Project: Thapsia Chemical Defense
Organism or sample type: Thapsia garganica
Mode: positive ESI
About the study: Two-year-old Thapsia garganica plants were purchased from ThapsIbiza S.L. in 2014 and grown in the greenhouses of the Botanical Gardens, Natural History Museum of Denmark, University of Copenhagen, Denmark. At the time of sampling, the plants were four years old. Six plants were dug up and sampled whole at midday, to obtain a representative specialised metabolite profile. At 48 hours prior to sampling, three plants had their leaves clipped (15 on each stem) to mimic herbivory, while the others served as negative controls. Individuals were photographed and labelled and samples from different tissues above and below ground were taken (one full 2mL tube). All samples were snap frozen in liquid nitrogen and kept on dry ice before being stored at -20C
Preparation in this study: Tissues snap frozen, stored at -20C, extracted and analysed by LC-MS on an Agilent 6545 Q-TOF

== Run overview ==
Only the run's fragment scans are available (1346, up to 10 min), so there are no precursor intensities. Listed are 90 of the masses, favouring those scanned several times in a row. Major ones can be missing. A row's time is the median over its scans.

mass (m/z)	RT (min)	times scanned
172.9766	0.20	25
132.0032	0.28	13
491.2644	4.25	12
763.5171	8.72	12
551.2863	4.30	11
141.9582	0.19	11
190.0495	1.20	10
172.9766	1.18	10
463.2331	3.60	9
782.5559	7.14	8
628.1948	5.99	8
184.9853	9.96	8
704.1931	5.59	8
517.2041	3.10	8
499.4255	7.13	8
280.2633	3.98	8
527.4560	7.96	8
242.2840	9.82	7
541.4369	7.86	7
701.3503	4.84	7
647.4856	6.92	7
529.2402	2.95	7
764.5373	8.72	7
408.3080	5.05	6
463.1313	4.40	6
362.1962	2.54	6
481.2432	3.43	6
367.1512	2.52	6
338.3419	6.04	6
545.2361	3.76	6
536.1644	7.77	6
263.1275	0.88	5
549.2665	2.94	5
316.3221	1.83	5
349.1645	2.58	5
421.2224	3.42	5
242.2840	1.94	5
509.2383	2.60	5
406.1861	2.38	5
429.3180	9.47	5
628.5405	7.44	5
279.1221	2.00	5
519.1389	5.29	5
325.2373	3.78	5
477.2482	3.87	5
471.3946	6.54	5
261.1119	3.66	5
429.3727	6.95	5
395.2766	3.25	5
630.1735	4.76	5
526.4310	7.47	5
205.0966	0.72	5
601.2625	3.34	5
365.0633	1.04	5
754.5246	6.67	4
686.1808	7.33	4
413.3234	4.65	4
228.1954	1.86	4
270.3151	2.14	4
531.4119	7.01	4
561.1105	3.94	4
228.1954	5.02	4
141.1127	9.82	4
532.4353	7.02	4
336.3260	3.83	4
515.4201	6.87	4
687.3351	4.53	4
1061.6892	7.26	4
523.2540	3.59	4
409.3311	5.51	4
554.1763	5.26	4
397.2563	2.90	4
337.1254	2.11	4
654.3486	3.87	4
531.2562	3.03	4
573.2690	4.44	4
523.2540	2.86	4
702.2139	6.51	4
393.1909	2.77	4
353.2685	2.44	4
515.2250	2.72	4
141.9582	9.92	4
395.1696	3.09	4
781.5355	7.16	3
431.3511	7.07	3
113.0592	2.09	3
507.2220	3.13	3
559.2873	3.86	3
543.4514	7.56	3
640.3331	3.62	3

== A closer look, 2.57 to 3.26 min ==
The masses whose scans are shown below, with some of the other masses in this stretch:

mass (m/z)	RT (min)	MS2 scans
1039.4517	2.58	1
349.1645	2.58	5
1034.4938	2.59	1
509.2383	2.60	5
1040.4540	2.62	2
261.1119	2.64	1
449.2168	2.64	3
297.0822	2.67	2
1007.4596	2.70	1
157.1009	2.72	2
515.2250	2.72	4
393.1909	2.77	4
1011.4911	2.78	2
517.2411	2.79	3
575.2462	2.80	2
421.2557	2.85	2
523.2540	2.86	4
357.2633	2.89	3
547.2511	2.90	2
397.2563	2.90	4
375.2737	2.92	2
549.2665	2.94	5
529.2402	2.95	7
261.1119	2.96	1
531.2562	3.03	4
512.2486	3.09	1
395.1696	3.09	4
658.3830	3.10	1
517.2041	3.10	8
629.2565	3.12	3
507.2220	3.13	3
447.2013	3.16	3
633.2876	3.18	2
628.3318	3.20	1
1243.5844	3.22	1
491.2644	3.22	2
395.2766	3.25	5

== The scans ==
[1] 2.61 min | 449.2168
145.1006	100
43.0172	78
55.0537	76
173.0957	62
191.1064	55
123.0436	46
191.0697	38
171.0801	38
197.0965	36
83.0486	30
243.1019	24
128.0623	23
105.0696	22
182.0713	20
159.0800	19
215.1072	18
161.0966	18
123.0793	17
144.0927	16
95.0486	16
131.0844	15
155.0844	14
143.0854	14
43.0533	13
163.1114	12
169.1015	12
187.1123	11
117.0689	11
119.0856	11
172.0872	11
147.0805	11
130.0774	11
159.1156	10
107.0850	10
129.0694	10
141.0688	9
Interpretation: Ion C24H33O8+, likely [M+H]+ of C24H32O8; structure open. (p = 0.96).
Fragment ions: 43.0172 C2H3O+; 43.0533 C3H7+; 55.0537 C4H7+; 83.0486 C5H7O+; 95.0486 C6H7O+; 105.0696 C8H9+; 107.0850 C8H11+; 117.0689 C9H9+; 119.0856 C9H11+; 123.0436 C7H7O2+; 123.0793 C8H11O+; 128.0623 C10H8+•; 129.0694 C10H9+; 130.0774 C10H10+•; 131.0844 C10H11+; 141.0688 C11H9+; 143.0854 C11H11+; 144.0927 C11H12+•; 145.1006 C11H13+; 147.0805 C10H11O+; 155.0844 C12H11+; 159.0800 C11H11O+; 159.1156 C12H15+; 161.0966 C11H13O+; 163.1114 C11H15O+; 169.1015 C13H13+; 171.0801 C12H11O+; 172.0872 C12H12O+•; 173.0957 C12H13O+; 182.0713 C13H10O+•; 187.1123 C13H15O+; 191.0697 C11H11O3+; 191.1064 C12H15O2+; 197.0965 C14H13O+; 215.1072 C14H15O2+; 243.1019 C15H15O3+

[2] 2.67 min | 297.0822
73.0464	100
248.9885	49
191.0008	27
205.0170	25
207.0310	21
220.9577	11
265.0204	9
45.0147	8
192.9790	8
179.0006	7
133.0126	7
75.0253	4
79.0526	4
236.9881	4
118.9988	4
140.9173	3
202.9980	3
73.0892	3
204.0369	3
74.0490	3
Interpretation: Likely siloxane background ion. (p = 0.95)

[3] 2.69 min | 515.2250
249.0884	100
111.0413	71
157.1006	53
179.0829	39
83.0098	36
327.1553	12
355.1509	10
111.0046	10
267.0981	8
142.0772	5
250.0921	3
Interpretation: Ion C26H36NaO9+, likely [M+Na]+ of C26H36O9; structure open. Another ion of the same compound would help confirm this. (p = 0.72).
Fragment ions: 83.0098 C2H4NaO2+; 111.0046 C3H4NaO3+; 111.0413 C4H8NaO2+; 157.1006 C12H13+; 249.0884 C15H14NaO2+; 267.0981 C15H16NaO3+; 327.1553 C18H24NaO4+

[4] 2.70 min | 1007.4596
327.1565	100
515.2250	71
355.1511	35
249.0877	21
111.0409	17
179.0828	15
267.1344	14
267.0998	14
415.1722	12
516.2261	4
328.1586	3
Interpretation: Elutes with scan 3, and together they fit one molecule, C26H36O9, as [M+Na]+ there and [2M+Na]+ here. So this ion is probably C52H72NaO18+.
Fragment ions: 111.0409 C4H8NaO2+; 249.0877 C15H14NaO2+; 267.1344 C16H20NaO2+

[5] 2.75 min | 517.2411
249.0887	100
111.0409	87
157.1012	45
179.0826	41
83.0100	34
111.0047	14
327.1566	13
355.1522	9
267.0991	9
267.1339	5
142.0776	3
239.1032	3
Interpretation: Ion C26H38NaO9+, likely [M+Na]+ of C26H38O9; structure open. Another ion of the same compound would help confirm this. (p = 0.82).
Fragment ions: 83.0100 C2H4NaO2+; 111.0047 C3H4NaO3+; 111.0409 C4H8NaO2+; 157.1012 C12H13+; 249.0887 C15H14NaO2+; 267.0991 C15H16NaO3+; 267.1339 C16H20NaO2+; 355.1522 C19H24NaO5+

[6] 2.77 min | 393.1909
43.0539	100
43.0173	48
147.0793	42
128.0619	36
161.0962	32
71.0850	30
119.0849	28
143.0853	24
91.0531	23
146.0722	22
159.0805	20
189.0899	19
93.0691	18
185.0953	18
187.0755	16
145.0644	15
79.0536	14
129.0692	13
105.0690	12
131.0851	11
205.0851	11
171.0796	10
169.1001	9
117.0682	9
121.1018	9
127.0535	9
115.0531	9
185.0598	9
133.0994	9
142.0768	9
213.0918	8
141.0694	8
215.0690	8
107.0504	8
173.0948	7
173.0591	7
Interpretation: Ion C21H29O7+, likely [M+H]+ of C21H28O7; structure open. (p = 0.94).
Fragment ions: 43.0173 C2H3O+; 43.0539 C3H7+; 71.0850 C5H11+; 79.0536 C6H7+; 91.0531 C7H7+; 93.0691 C7H9+; 105.0690 C8H9+; 115.0531 C9H7+; 119.0849 C9H11+; 121.1018 C9H13+; 127.0535 C10H7+; 128.0619 C10H8+•; 129.0692 C10H9+; 131.0851 C10H11+; 141.0694 C11H9+; 143.0853 C11H11+; 145.0644 C10H9O+; 146.0722 C10H10O+•; 147.0793 C10H11O+; 159.0805 C11H11O+; 161.0962 C11H13O+; 169.1001 C13H13+; 171.0796 C12H11O+; 173.0591 C11H9O2+; 173.0948 C12H13O+; 185.0598 C12H9O2+; 185.0953 C13H13O+; 187.0755 C12H11O2+; 189.0899 C12H13O2+; 205.0851 C12H13O3+; 213.0918 C14H13O2+; 215.0690 C13H11O3+

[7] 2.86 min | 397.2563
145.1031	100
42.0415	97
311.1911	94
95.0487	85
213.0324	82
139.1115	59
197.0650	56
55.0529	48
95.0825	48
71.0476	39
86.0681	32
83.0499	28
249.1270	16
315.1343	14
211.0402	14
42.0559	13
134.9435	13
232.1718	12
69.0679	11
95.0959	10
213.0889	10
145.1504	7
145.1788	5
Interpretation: Tentative composition C22H37O6+. This scan alone may not settle the call. Some main peaks are unassigned, so the spectrum may be mixed.

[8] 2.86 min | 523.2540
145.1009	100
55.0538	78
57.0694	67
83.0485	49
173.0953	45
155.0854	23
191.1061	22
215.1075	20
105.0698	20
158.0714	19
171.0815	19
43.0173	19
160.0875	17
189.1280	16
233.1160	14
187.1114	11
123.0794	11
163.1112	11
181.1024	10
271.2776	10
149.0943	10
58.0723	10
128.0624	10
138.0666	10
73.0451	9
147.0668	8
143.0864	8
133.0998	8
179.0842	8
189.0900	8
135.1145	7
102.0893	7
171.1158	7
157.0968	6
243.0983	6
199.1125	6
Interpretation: Ion C27H39O10+, likely [M+H]+ of C27H38O10; structure open. (p = 0.95).
Chance of each structure for C27H38O10 [M+H]+: 20% Trilobolide, CC=C(C)C(=O)OC1CC2C(=C1C)C1OC(=O)C(C)(O)C1(O)C(OC(=O)C(C)CC)CC2(C)OC(C)=O; 3% C=C(C)C1(O)C(OC(=O)C(C)CC)CC2C(OC(C)=O)C(OC(=O)C=C(C)C)C(O)C3C(=O)OC1C23C; 77% other
Fragment ions: 43.0173 C2H3O+; 55.0538 C4H7+; 57.0694 C4H9+; 83.0485 C5H7O+; 105.0698 C8H9+; 123.0794 C8H11O+; 143.0864 C11H11+; 145.1009 C11H13+; 155.0854 C12H11+; 158.0714 C11H10O+•; 160.0875 C11H12O+•; 163.1112 C11H15O+; 171.1158 C13H15+; 173.0953 C12H13O+; 179.0842 C14H11+; 187.1114 C13H15O+; 189.0900 C12H13O2+; 189.1280 C13H17O+; 191.1061 C12H15O2+; 199.1125 C14H15O+; 215.1075 C14H15O2+; 233.1160 C14H17O3+

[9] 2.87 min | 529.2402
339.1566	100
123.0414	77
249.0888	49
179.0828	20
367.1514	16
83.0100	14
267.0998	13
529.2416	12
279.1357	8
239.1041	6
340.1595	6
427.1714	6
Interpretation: Tentative composition C27H38NaO9+. (p = 0.57).
Chance of each structure for C27H38O9 [M+Na]+: 21% CC=C(C)C(=O)OC1C=C(C)C2C3OC(=O)C(C)(O)C3C(OC(=O)C(C)CC)CC(C)(OC(C)=O)C12; 79% other
Fragment ions: 83.0100 C2H4NaO2+; 123.0414 C5H8NaO2+; 239.1041 C14H16NaO2+; 249.0888 C15H14NaO2+; 367.1514 C20H24NaO5+; 529.2416 precursor

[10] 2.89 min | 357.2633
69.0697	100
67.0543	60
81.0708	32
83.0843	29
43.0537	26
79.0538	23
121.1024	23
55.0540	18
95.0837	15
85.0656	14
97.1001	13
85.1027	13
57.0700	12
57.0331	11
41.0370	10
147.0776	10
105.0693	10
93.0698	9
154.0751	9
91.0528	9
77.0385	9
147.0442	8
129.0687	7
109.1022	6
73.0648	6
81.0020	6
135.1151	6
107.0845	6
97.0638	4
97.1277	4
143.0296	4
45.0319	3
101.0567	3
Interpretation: Tentative composition C20H37O5+. (p = 0.75).
Fragment ions: 43.0537 C3H7+; 55.0540 C4H7+; 57.0331 C3H5O+; 57.0700 C4H9+; 67.0543 C5H7+; 69.0697 C5H9+; 73.0648 C4H9O+; 77.0385 C6H5+; 79.0538 C6H7+; 81.0708 C6H9+; 83.0843 C6H11+; 85.0656 C5H9O+; 93.0698 C7H9+; 97.0638 C6H9O+; 97.1001 C7H13+; 105.0693 C8H9+; 107.0845 C8H11+; 129.0687 C10H9+; 147.0442 C9H7O2+

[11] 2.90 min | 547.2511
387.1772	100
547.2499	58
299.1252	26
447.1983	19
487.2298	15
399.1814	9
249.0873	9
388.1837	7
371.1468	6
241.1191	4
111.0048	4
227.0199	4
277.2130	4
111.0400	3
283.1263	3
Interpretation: Ion C27H40NaO10+, likely [M+Na]+ of C27H40O10; structure open. (p = 0.82).
Fragment ions: 111.0048 C3H4NaO3+; 241.1191 C14H18NaO2+; 249.0873 C15H14NaO2+; 371.1468 C19H24NaO6+; 487.2298 C25H36NaO8+ (loss of C2H4O2); 547.2499 precursor

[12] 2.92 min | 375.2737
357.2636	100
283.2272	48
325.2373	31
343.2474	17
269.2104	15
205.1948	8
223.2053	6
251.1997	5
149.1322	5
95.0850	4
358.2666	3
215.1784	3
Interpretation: Ion C20H39O6+, likely [M+H]+ of C20H38O6; structure open. (p = 0.95).
Chance of each structure for C20H38O6 [M+H]+: 20% COC(=O)CCCCCCCCCCCCCCC(=O)OCC(O)CO (in silico); 80% other
Fragment ions: 149.1322 C11H17+; 205.1948 C15H25+; 223.2053 C15H27O+; 269.2104 C16H29O3+; 283.2272 C17H31O3+ (loss of C3H8O3); 325.2373 C19H33O4+; 343.2474 C19H35O5+ (loss of CH4O); 357.2636 C20H37O5+ (loss of H2O)

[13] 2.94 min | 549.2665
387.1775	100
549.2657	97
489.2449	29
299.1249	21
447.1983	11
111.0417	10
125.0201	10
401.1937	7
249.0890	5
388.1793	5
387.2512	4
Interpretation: Tentative composition C27H42NaO10+. (p = 0.71).
Fragment ions: 111.0417 C4H8NaO2+; 125.0201 C4H6NaO3+; 299.1249 C16H20NaO4+; 387.1775 C20H28NaO6+; 401.1937 C21H30NaO6+; 489.2449 C25H38NaO8+ (loss of C2H4O2); 549.2657 precursor

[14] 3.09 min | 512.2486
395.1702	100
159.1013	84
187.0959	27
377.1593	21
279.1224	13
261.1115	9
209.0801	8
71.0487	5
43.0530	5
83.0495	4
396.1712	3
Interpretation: Ion C25H38NO10+, likely [M+NH4]+ of C25H34O10; structure open. (p = 0.95).
Chance of each structure for C25H34O10 [M+NH4]+: 14% CC=C(C)C(=O)OC(c1cc(OC)c2c(c1)OCO2)C(C)OC(=O)C(C)(O)C(C)OC(=O)CCC; 86% other
Fragment ions: 43.0530 C3H7+; 71.0487 C4H7O+; 159.1013 C8H15O3+; 187.0959 C9H15O4+; 209.0801 C11H13O4+; 261.1115 C15H17O4+; 279.1224 C15H19O5+; 377.1593 C20H25O7+; 395.1702 C20H27O8+

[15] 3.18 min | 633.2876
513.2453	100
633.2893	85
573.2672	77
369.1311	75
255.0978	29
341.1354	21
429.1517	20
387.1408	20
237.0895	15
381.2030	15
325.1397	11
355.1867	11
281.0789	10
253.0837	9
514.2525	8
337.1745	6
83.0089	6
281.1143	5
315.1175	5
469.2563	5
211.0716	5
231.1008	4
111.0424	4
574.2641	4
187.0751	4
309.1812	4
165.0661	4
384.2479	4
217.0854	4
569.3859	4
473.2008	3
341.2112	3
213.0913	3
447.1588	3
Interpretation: Ion C31H46NaO12+, likely [M+Na]+ of C31H46O12; structure open. (p = 0.97).
Fragment ions: 111.0424 C4H8NaO2+; 187.0751 C12H11O2+; 211.0716 C12H12NaO2+; 231.1008 C14H15O3+; 255.0978 C14H16NaO3+; 281.1143 C16H18NaO3+; 315.1175 C25H15+; 325.1397 C18H22NaO4+; 337.1745 C20H26NaO3+; 355.1867 C20H28NaO4+; 369.1311 C19H22NaO6+; 429.1517 C21H26NaO8+; 573.2672 C29H42NaO10+ (loss of C2H4O2); 633.2893 precursor

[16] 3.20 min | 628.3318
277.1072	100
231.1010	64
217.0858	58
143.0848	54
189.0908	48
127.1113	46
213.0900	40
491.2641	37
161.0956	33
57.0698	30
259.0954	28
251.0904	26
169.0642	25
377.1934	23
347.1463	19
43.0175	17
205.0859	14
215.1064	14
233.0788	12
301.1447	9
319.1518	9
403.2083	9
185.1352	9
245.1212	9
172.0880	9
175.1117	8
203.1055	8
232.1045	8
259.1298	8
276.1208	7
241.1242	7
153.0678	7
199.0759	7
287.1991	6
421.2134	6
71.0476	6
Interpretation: Elutes with scan 15, and the two masses fit one molecule, C31H46O12, as [M+Na]+ there and [M+NH4]+ here. The ion is then C31H50NO12+.
Fragment ions: 43.0175 C2H3O+; 57.0698 C4H9+; 127.1113 C8H15O+; 143.0848 C11H11+; 161.0956 C11H13O+; 169.0642 C12H9O+; 175.1117 C12H15O+; 189.0908 C12H13O2+; 199.0759 C13H11O2+; 203.1055 C13H15O2+; 205.0859 C12H13O3+; 213.0900 C14H13O2+; 215.1064 C14H15O2+; 217.0858 C13H13O3+; 231.1010 C14H15O3+; 251.0904 C13H15O5+; 259.0954 C15H15O4+; 276.1208 C15H18NO4+; 277.1072 C15H17O5+; 287.1991 C19H27O2+; 301.1447 C18H21O4+; 319.1518 C18H23O5+; 347.1463 C19H23O6+; 377.1934 C21H29O6+; 403.2083 C23H31O6+; 491.2641 C27H39O8+

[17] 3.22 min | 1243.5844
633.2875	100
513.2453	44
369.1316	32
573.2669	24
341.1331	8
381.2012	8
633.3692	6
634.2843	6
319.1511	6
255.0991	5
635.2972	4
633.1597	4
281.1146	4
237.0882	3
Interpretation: Elutes with scan 15, and together they fit one molecule, C31H46O12, as [M+Na]+ there and [2M+Na]+ here. So this ion is probably C62H92NaO24+.

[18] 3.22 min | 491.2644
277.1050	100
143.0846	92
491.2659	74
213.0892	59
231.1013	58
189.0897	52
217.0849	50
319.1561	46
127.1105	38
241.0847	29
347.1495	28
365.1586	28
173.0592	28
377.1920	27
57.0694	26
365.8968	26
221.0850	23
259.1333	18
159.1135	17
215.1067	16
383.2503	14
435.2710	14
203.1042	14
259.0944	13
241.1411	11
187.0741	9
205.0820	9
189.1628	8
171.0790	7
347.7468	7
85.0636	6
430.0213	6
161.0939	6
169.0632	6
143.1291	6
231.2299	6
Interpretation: Ion C27H39O8+, likely [M+H]+ of C27H38O8; structure open. (p = 0.73).
Fragment ions: 57.0694 C4H9+; 85.0636 C5H9O+; 127.1105 C8H15O+; 143.0846 C11H11+; 171.0790 C12H11O+; 173.0592 C11H9O2+; 187.0741 C12H11O2+; 189.0897 C12H13O2+; 189.1628 C14H21+; 213.0892 C14H13O2+; 215.1067 C14H15O2+; 217.0849 C13H13O3+; 231.1013 C14H15O3+; 231.2299 C14H31O2+; 241.0847 C15H13O3+; 259.0944 C15H15O4+; 259.1333 C16H19O3+; 277.1050 C15H17O5+; 347.1495 C19H23O6+; 365.1586 C19H25O7+; 435.2710 C25H39O6+ (loss of C2O2); 491.2659 precursor

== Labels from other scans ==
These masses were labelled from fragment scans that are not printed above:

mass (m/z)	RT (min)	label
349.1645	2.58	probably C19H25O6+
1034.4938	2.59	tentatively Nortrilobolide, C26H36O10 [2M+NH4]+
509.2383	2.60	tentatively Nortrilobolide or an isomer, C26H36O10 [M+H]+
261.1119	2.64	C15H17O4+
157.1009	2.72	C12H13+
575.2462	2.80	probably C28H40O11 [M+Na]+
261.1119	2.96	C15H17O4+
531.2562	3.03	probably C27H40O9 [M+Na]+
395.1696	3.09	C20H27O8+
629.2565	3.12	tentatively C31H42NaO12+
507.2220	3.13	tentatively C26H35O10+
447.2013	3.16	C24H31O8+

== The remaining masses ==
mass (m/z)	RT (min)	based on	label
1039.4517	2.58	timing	probably [2M+Na]+ of the molecule that gives 509.2383 (tentatively Nortrilobolide or an isomer)
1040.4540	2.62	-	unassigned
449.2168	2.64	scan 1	probably C24H32O8 [M+H]+
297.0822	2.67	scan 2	probably a siloxane background ion
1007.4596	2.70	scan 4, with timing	probably [2M+Na]+ of the molecule that gives 515.2250 (C26H36O9)
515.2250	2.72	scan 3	probably C26H36O9 [M+Na]+
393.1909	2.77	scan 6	probably C21H28O7 [M+H]+
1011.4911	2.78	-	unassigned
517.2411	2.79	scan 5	probably C26H38O9 [M+Na]+
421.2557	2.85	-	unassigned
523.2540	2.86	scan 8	probably C27H38O10 [M+H]+
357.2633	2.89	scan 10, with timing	probably [M+H-H2O]+ of the molecule that gives 375.2737 (C20H38O6)
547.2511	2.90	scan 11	probably C27H40O10 [M+Na]+
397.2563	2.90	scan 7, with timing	tentatively C22H37O6+ (the spectrum may be mixed), though it may just be [M+Na]+ of the molecule that gives 375.2737 (C20H38O6)
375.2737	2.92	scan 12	probably C20H38O6 [M+H]+
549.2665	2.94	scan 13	tentatively C27H42NaO10+
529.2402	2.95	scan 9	tentatively C27H38NaO9+
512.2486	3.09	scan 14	probably C25H34O10 [M+NH4]+
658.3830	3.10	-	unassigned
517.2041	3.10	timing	probably [M+Na]+ of the molecule that gives 512.2486 (C25H34O10)
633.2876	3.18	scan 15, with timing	probably [M+Na]+ of the molecule that gives 628.3318 (C31H46O12)
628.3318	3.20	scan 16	probably C31H46O12 [M+NH4]+
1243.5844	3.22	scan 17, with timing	probably [2M+Na]+ of the molecule that gives 628.3318 (C31H46O12)
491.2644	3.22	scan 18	probably C27H38O8 [M+H]+
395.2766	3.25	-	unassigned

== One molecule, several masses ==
- At 2.60 min, 2 masses probably come from one molecule, tentatively Nortrilobolide or an isomer (C26H36O10): 509.2383 [M+H]+ and 1039.4517 [2M+Na]+.
- At 2.72 min, 2 masses probably come from one molecule, C26H36O9: 515.2250 [M+Na]+ and 1007.4596 [2M+Na]+.
- At 2.92 min, 2 masses probably come from one molecule, C20H38O6: 375.2737 [M+H]+ and 357.2633 [M+H-H2O]+.
- At 3.09 min, 2 masses probably come from one molecule, C25H34O10: 512.2486 [M+NH4]+ and 517.2041 [M+Na]+.
- At 3.20 min, 3 masses probably come from one molecule, C31H46O12: 628.3318 [M+NH4]+, 633.2876 [M+Na]+ and 1243.5844 [2M+Na]+.